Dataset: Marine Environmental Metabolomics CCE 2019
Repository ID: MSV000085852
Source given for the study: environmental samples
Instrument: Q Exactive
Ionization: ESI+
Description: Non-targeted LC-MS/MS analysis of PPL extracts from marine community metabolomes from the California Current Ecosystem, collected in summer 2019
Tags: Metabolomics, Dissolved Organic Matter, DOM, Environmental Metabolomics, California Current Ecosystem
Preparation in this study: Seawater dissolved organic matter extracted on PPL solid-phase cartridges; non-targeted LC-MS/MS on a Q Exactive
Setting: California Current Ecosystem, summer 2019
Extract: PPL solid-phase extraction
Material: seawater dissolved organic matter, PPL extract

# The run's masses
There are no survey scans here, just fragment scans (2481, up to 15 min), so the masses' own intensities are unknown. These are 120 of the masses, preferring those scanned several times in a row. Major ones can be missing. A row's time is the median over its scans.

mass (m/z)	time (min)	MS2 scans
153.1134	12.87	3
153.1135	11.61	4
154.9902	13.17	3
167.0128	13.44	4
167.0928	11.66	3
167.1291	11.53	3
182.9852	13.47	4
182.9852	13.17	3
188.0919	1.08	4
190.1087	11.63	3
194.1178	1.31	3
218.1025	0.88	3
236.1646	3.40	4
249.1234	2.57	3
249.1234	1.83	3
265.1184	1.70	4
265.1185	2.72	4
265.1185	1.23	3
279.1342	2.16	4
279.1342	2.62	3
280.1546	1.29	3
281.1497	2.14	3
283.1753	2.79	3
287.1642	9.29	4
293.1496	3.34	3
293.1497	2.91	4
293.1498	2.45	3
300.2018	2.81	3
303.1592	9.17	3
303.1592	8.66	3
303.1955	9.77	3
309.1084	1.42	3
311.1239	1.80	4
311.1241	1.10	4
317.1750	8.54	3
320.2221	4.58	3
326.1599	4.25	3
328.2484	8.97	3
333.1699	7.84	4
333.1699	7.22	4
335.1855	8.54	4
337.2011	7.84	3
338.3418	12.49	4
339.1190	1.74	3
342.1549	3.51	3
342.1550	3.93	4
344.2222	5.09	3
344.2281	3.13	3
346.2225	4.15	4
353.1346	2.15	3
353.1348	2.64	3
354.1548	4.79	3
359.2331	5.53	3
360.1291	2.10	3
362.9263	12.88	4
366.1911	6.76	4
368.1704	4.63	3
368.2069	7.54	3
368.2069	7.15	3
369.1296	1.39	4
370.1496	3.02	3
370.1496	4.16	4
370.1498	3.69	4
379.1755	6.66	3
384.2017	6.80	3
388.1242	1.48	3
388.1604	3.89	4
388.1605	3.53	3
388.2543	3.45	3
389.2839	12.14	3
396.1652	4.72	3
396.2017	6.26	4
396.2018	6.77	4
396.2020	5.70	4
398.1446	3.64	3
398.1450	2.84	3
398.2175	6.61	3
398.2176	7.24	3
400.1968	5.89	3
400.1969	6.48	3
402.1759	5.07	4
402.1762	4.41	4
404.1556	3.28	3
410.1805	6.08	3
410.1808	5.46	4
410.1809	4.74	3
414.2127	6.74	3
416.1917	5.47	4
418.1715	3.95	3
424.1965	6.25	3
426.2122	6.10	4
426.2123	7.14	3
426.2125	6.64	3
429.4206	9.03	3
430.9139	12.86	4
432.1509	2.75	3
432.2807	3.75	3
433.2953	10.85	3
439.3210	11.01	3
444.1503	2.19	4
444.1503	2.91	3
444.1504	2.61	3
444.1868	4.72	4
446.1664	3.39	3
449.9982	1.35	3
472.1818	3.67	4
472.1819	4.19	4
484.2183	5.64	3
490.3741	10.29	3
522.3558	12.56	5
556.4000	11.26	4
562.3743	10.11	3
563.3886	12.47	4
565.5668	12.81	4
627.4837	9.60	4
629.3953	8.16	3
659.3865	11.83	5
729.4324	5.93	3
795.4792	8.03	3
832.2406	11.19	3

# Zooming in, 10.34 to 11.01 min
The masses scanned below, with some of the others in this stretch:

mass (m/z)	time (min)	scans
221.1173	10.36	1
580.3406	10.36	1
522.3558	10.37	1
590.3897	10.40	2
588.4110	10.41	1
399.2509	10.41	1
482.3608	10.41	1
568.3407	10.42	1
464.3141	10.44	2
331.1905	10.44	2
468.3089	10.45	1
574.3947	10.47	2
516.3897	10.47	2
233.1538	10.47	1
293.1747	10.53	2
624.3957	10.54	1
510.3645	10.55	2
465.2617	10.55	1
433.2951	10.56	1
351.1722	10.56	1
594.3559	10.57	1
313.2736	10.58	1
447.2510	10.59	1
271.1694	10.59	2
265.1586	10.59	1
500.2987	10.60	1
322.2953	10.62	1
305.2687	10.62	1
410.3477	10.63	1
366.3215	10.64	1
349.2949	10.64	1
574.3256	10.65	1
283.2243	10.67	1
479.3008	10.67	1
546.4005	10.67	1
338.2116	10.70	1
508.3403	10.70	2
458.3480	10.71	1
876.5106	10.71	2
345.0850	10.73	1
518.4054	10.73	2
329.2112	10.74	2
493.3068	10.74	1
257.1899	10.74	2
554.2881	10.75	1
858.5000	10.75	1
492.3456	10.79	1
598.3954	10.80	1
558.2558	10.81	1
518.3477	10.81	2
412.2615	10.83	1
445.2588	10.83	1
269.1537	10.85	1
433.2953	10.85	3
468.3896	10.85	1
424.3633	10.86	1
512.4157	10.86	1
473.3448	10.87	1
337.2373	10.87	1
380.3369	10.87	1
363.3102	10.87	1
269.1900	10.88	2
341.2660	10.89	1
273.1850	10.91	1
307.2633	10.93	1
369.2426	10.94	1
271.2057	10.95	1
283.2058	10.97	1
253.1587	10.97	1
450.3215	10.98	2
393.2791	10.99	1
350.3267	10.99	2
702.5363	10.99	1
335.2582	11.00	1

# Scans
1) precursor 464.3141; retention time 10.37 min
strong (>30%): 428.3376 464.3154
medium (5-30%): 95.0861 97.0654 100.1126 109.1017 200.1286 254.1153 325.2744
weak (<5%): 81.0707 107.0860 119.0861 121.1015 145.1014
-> Fragments with one fitting formula: 109.1017 C8H13+, 100.1126 C6H14N+, 97.0654 C6H9O+, 95.0861 C7H11+, 81.0707 C6H9+.

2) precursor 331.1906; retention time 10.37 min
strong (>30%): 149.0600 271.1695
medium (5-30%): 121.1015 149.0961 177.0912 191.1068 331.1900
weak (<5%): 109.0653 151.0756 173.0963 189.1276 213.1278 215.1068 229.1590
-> Likely formula C20H26O4 ([M+H]+, ion C20H27O4+).
Fragment ions:
121.1015: C9H13+
149.0600: C9H9O2+
149.0961: C10H13O+
177.0912: C11H13O2+
191.1068: C12H15O2+
229.1590: C16H21O+
271.1695: C18H23O2+ (C2H4O2 lost)
331.1900: precursor

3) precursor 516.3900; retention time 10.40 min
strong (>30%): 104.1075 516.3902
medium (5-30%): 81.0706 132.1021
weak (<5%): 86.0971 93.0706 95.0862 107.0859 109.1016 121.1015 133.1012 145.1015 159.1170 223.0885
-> [M+H]+ of C28H53NO7; a weak lead is LDGCC 18:1, CCCCCCCCC=CCCCCCCCC(=O)OCC(O)COC(OCC[N+](C)(C)C)C(=O)[O-] or something close to it. This scan alone may not settle the call.
Fragment ions:
81.0706: C6H9+
95.0862: C7H11+
104.1075: C5H14NO+
132.1021: C6H14NO2+
516.3902: precursor

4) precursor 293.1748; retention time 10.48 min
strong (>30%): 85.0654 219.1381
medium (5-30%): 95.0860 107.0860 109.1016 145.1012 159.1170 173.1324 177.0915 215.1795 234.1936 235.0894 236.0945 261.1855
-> Fragments with one fitting formula: 159.1170 C12H15+, 109.1016 C8H13+, 107.0860 C8H11+, 95.0860 C7H11+, 85.0654 C5H9O+.

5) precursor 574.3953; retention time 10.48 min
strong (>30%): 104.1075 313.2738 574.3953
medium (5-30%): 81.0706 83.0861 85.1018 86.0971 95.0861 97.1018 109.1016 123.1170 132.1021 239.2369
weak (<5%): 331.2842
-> Fragments with one fitting formula: 132.1021 C6H14NO2+, 123.1170 C9H15+, 109.1016 C8H13+, 104.1075 C5H14NO+, 97.1018 C7H13+, 95.0861 C7H11+, 86.0971 C5H12N+, 85.1018 C6H13+, 83.0861 C6H11+, 81.0706 C6H9+. Often a marker: 104.1075 (choline); isomers are possible.

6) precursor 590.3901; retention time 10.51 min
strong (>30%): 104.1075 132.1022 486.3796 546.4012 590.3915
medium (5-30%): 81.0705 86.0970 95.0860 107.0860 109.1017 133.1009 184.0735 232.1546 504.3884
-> Losses from the precursor: CO2 to 546.4012. Formula candidates: C30H56NO10+ 0.70. Under C30H56NO10+: peaks explained: 546.4012 C29H56NO8+, 486.3796 C27H52NO6+, 232.1546 C11H22NO4+, 109.1017 C8H13+, 107.0860 C8H11+, 95.0860 C7H11+, 81.0705 C6H9+.

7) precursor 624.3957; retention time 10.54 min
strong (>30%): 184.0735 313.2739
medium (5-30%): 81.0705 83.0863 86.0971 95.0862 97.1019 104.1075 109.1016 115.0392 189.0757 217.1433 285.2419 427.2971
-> Fragments with one fitting formula: 115.0392 C5H7O3+, 109.1016 C8H13+, 104.1075 C5H14NO+, 97.1019 C7H13+, 95.0862 C7H11+, 86.0971 C5H12N+, 83.0863 C6H11+, 81.0705 C6H9+.

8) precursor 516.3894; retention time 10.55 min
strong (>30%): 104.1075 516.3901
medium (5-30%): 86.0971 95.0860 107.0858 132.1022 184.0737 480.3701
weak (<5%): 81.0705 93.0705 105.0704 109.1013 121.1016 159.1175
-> [M+H]+ of C28H53NO7; a weak lead is LDGCC 18:1, CCCCCCCCC=CCCCCCCCC(=O)OCC(O)COC(OCC[N+](C)(C)C)C(=O)[O-] or something close to it. This scan alone may not settle the call.
Fragment ions:
81.0705: C6H9+
86.0971: C5H12N+
93.0705: C7H9+
95.0860: C7H11+
104.1075: C5H14NO+
107.0858: C8H11+
109.1013: C8H13+
121.1016: C9H13+
132.1022: C6H14NO2+
480.3701: C28H50NO5+ (2 H2O lost)
516.3901: precursor

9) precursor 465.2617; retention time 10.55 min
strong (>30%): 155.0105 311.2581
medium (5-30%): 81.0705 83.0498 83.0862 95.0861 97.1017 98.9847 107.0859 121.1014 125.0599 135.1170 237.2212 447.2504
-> Tentative composition C22H42O8P+.
Fragment ions:
81.0705: C6H9+
83.0498: C5H7O+
83.0862: C6H11+
95.0861: C7H11+
97.1017: C7H13+
98.9847: H4O4P+
107.0859: C8H11+
121.1014: C9H13+
125.0599: C7H9O2+
135.1170: C10H15+
155.0105: C3H8O5P+

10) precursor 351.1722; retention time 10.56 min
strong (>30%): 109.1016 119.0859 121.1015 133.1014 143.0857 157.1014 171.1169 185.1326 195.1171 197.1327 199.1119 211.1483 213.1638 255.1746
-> Fragments with one fitting formula: 157.1014 C12H13+, 143.0857 C11H11+, 121.1015 C9H13+, 119.0859 C9H11+, 109.1016 C8H13+.

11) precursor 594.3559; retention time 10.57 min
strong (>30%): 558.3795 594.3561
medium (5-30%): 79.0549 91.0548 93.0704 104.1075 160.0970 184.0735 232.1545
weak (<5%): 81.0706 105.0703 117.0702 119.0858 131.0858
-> Fragments with one fitting formula: 105.0703 C8H9+, 104.1075 C5H14NO+, 93.0704 C7H9+, 91.0548 C7H7+, 79.0549 C6H7+.

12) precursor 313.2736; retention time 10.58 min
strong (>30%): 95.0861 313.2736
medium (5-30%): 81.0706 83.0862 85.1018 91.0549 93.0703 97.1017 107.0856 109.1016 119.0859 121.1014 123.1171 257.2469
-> Probably MG 16:0, C19H38O4, as [M+H-H2O]+.
Fragment ions:
81.0706: C6H9+
83.0862: C6H11+
85.1018: C6H13+
91.0549: C7H7+
93.0703: C7H9+
95.0861: C7H11+
97.1017: C7H13+
107.0856: C8H11+
109.1016: C8H13+
119.0859: C9H11+
121.1014: C9H13+
123.1171: C9H15+
313.2736: precursor

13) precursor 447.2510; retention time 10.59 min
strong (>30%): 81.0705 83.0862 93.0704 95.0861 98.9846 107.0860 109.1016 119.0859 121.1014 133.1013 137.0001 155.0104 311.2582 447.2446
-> Fragments with one fitting formula: 121.1014 C9H13+, 119.0859 C9H11+, 109.1016 C8H13+, 107.0860 C8H11+, 95.0861 C7H11+, 93.0704 C7H9+, 83.0862 C6H11+, 81.0705 C6H9+.

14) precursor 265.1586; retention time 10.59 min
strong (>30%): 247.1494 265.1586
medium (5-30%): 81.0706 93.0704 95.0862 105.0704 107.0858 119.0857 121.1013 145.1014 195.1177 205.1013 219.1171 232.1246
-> Tentatively CC12CCC3C(=CC=C4CC(O)C=CC43C)C1=CCC2=O (C19H22O2, [M+H-H2O]+).
Fragment ions:
81.0706: C6H9+
93.0704: C7H9+
95.0862: C7H11+
105.0704: C8H9+
107.0858: C8H11+
119.0857: C9H11+
121.1013: C9H13+
195.1177: C15H15+ (C4H6O lost)
205.1013: C16H13+ (C3H8O lost)
219.1171: C17H15+ (C2H6O lost)
232.1246: C18H16+•
247.1494: C19H19+ (H2O lost)
265.1586: precursor
Structure candidates for C19H22O2 [M+H-H2O]+, most likely first:
CC12CCC3C(=CC=C4CC(O)C=CC43C)C1=CCC2=O: 0.51
other: 0.49

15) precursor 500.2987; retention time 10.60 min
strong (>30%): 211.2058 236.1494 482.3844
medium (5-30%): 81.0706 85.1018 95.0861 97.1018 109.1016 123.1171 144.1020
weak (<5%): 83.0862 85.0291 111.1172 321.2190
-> Tentative composition C22H47NO9P+. This ion alone may not settle the call.
Fragment ions:
81.0706: C6H9+
83.0862: C6H11+
85.0291: C4H5O2+
85.1018: C6H13+
95.0861: C7H11+
97.1018: C7H13+
109.1016: C8H13+
111.1172: C8H15+
123.1171: C9H15+
211.2058: C14H27O+
236.1494: C10H22NO5+

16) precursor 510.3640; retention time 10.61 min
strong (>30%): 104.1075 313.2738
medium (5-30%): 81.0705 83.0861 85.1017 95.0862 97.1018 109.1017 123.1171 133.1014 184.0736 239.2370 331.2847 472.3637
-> Tentative composition C25H52NO9+.
Fragment ions:
81.0705: C6H9+
83.0861: C6H11+
85.1017: C6H13+
95.0862: C7H11+
97.1018: C7H13+
109.1017: C8H13+
123.1171: C9H15+
239.2370: C16H31O+
331.2847: C19H39O4+

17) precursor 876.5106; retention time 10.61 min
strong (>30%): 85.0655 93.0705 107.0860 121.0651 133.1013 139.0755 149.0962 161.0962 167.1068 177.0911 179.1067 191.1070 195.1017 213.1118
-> [M+NH4]+ of C47H70O14; a weak lead is CC1=CC(C)CC2(C)CCC(O2)C23CCC(C)(CC(O2)C2OC(C)(CC2=O)C2OC4(CCCC(O4)C(C)C(=O)OC4CC(C5(O)OCCC(C)C5O)OC4C=C1)CCC2O)O3 or something close to it.
Fragment ions:
85.0655: C5H9O+
93.0705: C7H9+
107.0860: C8H11+
121.0651: C8H9O+
139.0755: C8H11O2+
149.0962: C10H13O+
161.0962: C11H13O+
167.1068: C10H15O2+
177.0911: C11H13O2+
179.1067: C11H15O2+
191.1070: C12H15O2+
195.1017: C11H15O3+

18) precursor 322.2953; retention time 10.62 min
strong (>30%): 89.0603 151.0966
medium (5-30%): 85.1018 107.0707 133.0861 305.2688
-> [M+NH4]+ of C17H36O4; a weak lead is 2-[2-(2-undecoxyethoxy)ethoxy]ethanol, CCCCCCCCCCCOCCOCCOCCO or something close to it.
Fragment ions:
85.1018: C6H13+
107.0707: C4H11O3+
151.0966: C6H15O4+

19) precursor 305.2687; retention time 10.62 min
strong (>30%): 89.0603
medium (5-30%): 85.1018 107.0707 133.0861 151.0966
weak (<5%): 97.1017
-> Elutes with scan 18, and the two masses fit one molecule, C17H36O4, as [M+NH4]+ there and [M+H]+ here. [M+H]+ of C17H36O4; probably 2-[2-(2-undecoxyethoxy)ethoxy]ethanol, CCCCCCCCCCCOCCOCCOCCO or a near isomer.
Fragment ions:
85.1018: C6H13+
107.0707: C4H11O3+
151.0966: C6H15O4+

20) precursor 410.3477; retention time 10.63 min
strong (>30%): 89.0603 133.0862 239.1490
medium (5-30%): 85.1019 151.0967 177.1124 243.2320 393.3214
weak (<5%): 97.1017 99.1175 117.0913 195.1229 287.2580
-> [M+NH4]+ of C21H44O6; a weak lead is 2-[2-[2-[2-(2-undecoxyethoxy)ethoxy]ethoxy]ethoxy]ethanol, CCCCCCCCCCCOCCOCCOCCOCCOCCO or something close to it.
Fragment ions:
85.1019: C6H13+
151.0967: C6H15O4+
239.1490: C10H23O6+

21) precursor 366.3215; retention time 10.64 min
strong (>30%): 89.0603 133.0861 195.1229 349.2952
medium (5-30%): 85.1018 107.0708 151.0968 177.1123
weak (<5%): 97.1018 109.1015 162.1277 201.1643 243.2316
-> [M+NH4]+ of C19H40O5; a weak lead is 2-[2-[2-(2-undecoxyethoxy)ethoxy]ethoxy]ethanol, CCCCCCCCCCCOCCOCCOCCOCCO or something close to it. Class: Organooxygen compounds.
Fragment ions:
85.1018: C6H13+
107.0708: C4H11O3+
109.1015: C8H13+
151.0968: C6H15O4+
195.1229: C8H19O5+
349.2952: C19H41O5+ (NH3 lost)
Structure candidates for C19H40O5 [M+NH4]+, most likely first:
2-[2-[2-(2-undecoxyethoxy)ethoxy]ethoxy]ethanol, CCCCCCCCCCCOCCOCCOCCOCCO: 0.27
other: 0.73

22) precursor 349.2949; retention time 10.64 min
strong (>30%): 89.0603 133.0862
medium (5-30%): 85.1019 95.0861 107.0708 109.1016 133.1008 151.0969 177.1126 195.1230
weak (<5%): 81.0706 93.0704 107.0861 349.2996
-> Appears at about the same time as scan 21, and together they fit one molecule, C19H40O5, as [M+NH4]+ there and [M+H]+ here. [M+H]+ of C19H40O5; a weak lead is 2-[2-[2-(2-undecoxyethoxy)ethoxy]ethoxy]ethanol, CCCCCCCCCCCOCCOCCOCCOCCO or something close to it. Class: Organooxygen compounds.
Fragment ions:
81.0706: C6H9+
85.1019: C6H13+
93.0704: C7H9+
95.0861: C7H11+
107.0708: C4H11O3+
107.0861: C8H11+
109.1016: C8H13+
151.0969: C6H15O4+
195.1230: C8H19O5+
349.2996: precursor

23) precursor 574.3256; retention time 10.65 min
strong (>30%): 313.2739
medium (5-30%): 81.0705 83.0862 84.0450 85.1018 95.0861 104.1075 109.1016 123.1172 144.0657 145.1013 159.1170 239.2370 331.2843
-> Tentative composition C25H52NO11S+.
Fragment ions:
81.0705: C6H9+
83.0862: C6H11+
85.1018: C6H13+
95.0861: C7H11+
109.1016: C8H13+
123.1172: C9H15+
159.1170: C12H15+
239.2370: C16H31O+

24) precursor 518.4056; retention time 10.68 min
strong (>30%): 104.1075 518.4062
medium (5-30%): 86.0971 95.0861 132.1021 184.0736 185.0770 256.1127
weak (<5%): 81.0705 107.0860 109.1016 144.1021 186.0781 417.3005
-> Tentative composition C28H56NO7+.
Fragment ions:
81.0705: C6H9+
86.0971: C5H12N+
95.0861: C7H11+
104.1075: C5H14NO+
107.0860: C8H11+
109.1016: C8H13+
132.1021: C6H14NO2+
144.1021: C7H14NO2+
518.4062: precursor

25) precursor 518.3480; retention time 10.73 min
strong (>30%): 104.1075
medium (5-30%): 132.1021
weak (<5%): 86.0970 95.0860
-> Tentative composition C30H48NO6+.
Fragment ions:
104.1075: C5H14NO+
132.1021: C6H14NO2+

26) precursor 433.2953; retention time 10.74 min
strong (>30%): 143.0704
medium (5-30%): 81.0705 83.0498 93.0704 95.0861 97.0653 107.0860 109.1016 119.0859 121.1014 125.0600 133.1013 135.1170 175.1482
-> The ion is C26H41O5+.
Fragment ions:
81.0705: C6H9+
83.0498: C5H7O+
93.0704: C7H9+
95.0861: C7H11+
97.0653: C6H9O+
107.0860: C8H11+
109.1016: C8H13+
119.0859: C9H11+
121.1014: C9H13+
125.0600: C7H9O2+
135.1170: C10H15+
143.0704: C7H11O3+
175.1482: C13H19+

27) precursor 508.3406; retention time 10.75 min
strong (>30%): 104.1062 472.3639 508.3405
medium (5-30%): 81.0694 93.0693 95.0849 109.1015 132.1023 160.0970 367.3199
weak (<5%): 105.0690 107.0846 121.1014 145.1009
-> Fragments with one fitting formula: 132.1023 C6H14NO2+, 109.1015 C8H13+.

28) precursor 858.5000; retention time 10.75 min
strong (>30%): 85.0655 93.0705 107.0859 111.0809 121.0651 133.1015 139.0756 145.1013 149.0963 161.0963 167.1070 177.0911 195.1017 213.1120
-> Likely formula C47H68O13 ([M+NH4]+, ion C47H72NO13+).
Fragment ions:
85.0655: C5H9O+
93.0705: C7H9+
107.0859: C8H11+
111.0809: C7H11O+
121.0651: C8H9O+
139.0756: C8H11O2+
149.0963: C10H13O+
161.0963: C11H13O+
167.1070: C10H15O2+
177.0911: C11H13O2+
195.1017: C11H15O3+

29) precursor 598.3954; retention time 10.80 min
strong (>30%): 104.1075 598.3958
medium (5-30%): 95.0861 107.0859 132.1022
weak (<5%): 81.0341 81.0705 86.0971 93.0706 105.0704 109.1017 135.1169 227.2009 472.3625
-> Formula candidates: C32H56NO9+ 0.80. Under C32H56NO9+: assigned product ions: 227.2009 C14H27O2+, 109.1017 C8H13+, 107.0859 C8H11+, 105.0704 C8H9+, 95.0861 C7H11+, 93.0706 C7H9+, 81.0705 C6H9+, 81.0341 C5H5O+.

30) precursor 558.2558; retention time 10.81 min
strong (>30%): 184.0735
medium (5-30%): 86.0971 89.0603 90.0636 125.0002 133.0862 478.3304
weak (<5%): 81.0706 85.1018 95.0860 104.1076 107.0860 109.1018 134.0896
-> Fragments with one fitting formula: 89.0603 C4H9O2+, 86.0971 C5H12N+. Often a marker: 89.0603 (polyethylene glycol unit); isomers are possible. Formula candidates: C26H40NO12+ 0.22.

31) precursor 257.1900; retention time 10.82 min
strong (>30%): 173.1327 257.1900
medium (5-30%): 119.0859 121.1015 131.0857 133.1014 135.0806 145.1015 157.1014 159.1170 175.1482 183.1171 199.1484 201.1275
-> The ion is C18H25O+. Class: Prenol lipids.
Fragment ions:
119.0859: C9H11+
121.1015: C9H13+
131.0857: C10H11+
135.0806: C9H11O+
157.1014: C12H13+
159.1170: C12H15+ (C6H10O lost)
173.1327: C13H17+ (C5H8O lost)
175.1482: C13H19+ (C5H6O lost)
183.1171: C14H15+ (C4H10O lost)
199.1484: C15H19+ (C3H6O lost)
201.1275: C14H17O+ (C4H8 lost)
257.1900: precursor

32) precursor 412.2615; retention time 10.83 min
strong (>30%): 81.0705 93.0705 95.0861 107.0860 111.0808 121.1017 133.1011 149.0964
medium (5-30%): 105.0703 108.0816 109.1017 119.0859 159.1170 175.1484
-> Fragments with one fitting formula: 159.1170 C12H15+, 149.0964 C10H13O+, 121.1017 C9H13+, 119.0859 C9H11+, 111.0808 C7H11O+, 109.1017 C8H13+, 108.0816 C7H10N+, 107.0860 C8H11+, 105.0703 C8H9+, 95.0861 C7H11+, 93.0705 C7H9+, 81.0705 C6H9+. Formula candidates: C22H39NO4P+ 0.32.

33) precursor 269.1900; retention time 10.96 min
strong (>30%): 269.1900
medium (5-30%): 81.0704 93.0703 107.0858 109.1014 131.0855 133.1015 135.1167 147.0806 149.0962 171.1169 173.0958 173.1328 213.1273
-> The ion is C19H25O+.
Fragment ions:
81.0704: C6H9+
93.0703: C7H9+
107.0858: C8H11+
109.1014: C8H13+
131.0855: C10H11+
135.1167: C10H15+
147.0806: C10H11O+
149.0962: C10H13O+
171.1169: C13H15+ (C6H10O lost)
173.1328: C13H17+ (C6H8O lost)
269.1900: precursor

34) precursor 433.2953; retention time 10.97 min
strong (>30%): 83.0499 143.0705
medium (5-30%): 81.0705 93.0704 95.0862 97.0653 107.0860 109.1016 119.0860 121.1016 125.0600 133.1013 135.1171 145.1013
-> The ion is C26H41O5+.
Fragment ions:
81.0705: C6H9+
83.0499: C5H7O+
93.0704: C7H9+
95.0862: C7H11+
97.0653: C6H9O+
107.0860: C8H11+
109.1016: C8H13+
119.0860: C9H11+
121.1016: C9H13+
125.0600: C7H9O2+
135.1171: C10H15+
143.0705: C7H11O3+

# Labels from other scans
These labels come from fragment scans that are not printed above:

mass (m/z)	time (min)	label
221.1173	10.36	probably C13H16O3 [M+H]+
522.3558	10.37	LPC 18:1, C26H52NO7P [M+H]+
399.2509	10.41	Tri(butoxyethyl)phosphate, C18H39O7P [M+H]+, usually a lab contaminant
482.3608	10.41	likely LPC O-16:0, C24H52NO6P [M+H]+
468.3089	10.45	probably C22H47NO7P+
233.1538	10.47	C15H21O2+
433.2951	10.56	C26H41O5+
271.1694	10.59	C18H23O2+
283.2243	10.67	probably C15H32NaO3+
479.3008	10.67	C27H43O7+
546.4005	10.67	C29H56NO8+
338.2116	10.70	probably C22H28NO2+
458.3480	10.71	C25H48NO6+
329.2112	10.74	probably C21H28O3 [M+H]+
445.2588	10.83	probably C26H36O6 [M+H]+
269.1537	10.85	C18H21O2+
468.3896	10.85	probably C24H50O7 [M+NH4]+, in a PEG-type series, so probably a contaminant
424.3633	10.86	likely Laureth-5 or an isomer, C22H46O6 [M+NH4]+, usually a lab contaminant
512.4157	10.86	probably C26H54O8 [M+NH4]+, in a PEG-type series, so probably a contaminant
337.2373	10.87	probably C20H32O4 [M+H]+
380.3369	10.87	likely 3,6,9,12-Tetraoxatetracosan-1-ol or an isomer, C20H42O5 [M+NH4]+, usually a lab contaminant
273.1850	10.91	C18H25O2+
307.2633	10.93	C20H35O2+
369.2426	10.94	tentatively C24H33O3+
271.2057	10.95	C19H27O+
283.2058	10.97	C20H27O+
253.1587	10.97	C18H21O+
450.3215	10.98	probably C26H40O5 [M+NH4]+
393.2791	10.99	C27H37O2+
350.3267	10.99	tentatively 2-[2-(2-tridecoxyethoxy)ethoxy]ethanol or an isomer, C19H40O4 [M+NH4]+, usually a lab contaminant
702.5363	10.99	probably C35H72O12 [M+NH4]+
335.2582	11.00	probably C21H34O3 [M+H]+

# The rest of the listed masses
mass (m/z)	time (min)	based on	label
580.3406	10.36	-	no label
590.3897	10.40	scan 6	no label
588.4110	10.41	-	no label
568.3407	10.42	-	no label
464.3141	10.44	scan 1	no label
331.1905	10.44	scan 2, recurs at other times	probably C20H26O4 [M+H]+ (perhaps background, or a peak's tail)
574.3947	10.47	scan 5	no label
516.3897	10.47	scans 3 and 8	tentatively LDGCC 18:1 or an isomer, C28H53NO7 [M+H]+
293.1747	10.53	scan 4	no label
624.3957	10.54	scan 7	no label
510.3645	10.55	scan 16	tentatively C25H52NO9+
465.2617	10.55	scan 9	tentatively C22H42O8P+
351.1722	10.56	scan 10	no label
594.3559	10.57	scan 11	no label
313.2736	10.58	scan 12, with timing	likely MG 16:0, C19H38O4 [M+H-H2O]+, though it may just be [M+H-2H2O]+ of the molecule that gives 349.2949 (C19H40O5), usually a lab contaminant
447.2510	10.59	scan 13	no label
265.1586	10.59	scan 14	tentatively CC12CCC3C(=CC=C4CC(O)C=CC43C)C1=CCC2=O, C19H22O2 [M+H-H2O]+
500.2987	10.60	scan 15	tentatively C22H47NO9P+
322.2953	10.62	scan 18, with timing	probably [M+NH4]+ of the molecule that gives 305.2687 (likely 2-[2-(2-undecoxyethoxy)ethoxy]ethanol or an isomer), usually a lab contaminant
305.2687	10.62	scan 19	likely 2-[2-(2-undecoxyethoxy)ethoxy]ethanol or an isomer, C17H36O4 [M+H]+, usually a lab contaminant
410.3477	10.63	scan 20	tentatively 2-[2-[2-[2-(2-undecoxyethoxy)ethoxy]ethoxy]ethoxy]ethanol or an isomer, C21H44O6 [M+NH4]+, usually a lab contaminant
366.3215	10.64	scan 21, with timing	probably [M+NH4]+ of the molecule that gives 349.2949 (C19H40O5), usually a lab contaminant
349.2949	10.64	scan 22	tentatively 2-[2-[2-(2-undecoxyethoxy)ethoxy]ethoxy]ethanol or an isomer, C19H40O5 [M+H]+, usually a lab contaminant
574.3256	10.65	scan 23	tentatively C25H52NO11S+
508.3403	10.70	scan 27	no label
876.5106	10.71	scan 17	tentatively CC1=CC(C)CC2(C)CCC(O2)C23CCC(C)(CC(O2)C2OC(C)(CC2=O)C2OC4(CCCC(O4)C(C)C(=O)OC4CC(C5(O)OCCC(C)C5O)OC4C=C1)CCC2O)O3 or an isomer, C47H70O14 [M+NH4]+
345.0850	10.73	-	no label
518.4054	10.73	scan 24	tentatively C28H56NO7+
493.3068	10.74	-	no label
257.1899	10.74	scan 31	C18H25O+
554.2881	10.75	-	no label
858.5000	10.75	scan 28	probably C47H68O13 [M+NH4]+
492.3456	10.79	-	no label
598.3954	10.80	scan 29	no label
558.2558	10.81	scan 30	no label
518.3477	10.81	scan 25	tentatively C30H48NO6+
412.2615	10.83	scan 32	no label
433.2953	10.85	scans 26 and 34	C26H41O5+
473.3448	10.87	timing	probably [M+Na]+ of the molecule that gives 468.3896 (C24H50O7), in a PEG-type series, so probably a contaminant
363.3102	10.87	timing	probably [M+H]+ of the molecule that gives 380.3369 (likely 3,6,9,12-Tetraoxatetracosan-1-ol or an isomer), usually a lab contaminant
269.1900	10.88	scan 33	C19H25O+
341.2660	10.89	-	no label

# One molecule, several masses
- At 10.62 min, 2 masses probably come from one molecule, likely 2-[2-(2-undecoxyethoxy)ethoxy]ethanol or an isomer (C17H36O4), usually a lab contaminant: 305.2687 [M+H]+ and 322.2953 [M+NH4]+.
- At 10.64 min, 2 masses probably come from one molecule, tentatively 2-[2-[2-(2-undecoxyethoxy)ethoxy]ethoxy]ethanol or an isomer (C19H40O5), usually a lab contaminant: 349.2949 [M+H]+ and 366.3215 [M+NH4]+.
- At 10.85 min, 2 masses probably come from one molecule, C24H50O7, in a PEG-type series, so probably a contaminant: 468.3896 [M+NH4]+ and 473.3448 [M+Na]+.
- At 10.87 min, 2 masses probably come from one molecule, likely 3,6,9,12-Tetraoxatetracosan-1-ol or an isomer (C20H42O5), usually a lab contaminant: 380.3369 [M+NH4]+ and 363.3102 [M+H]+.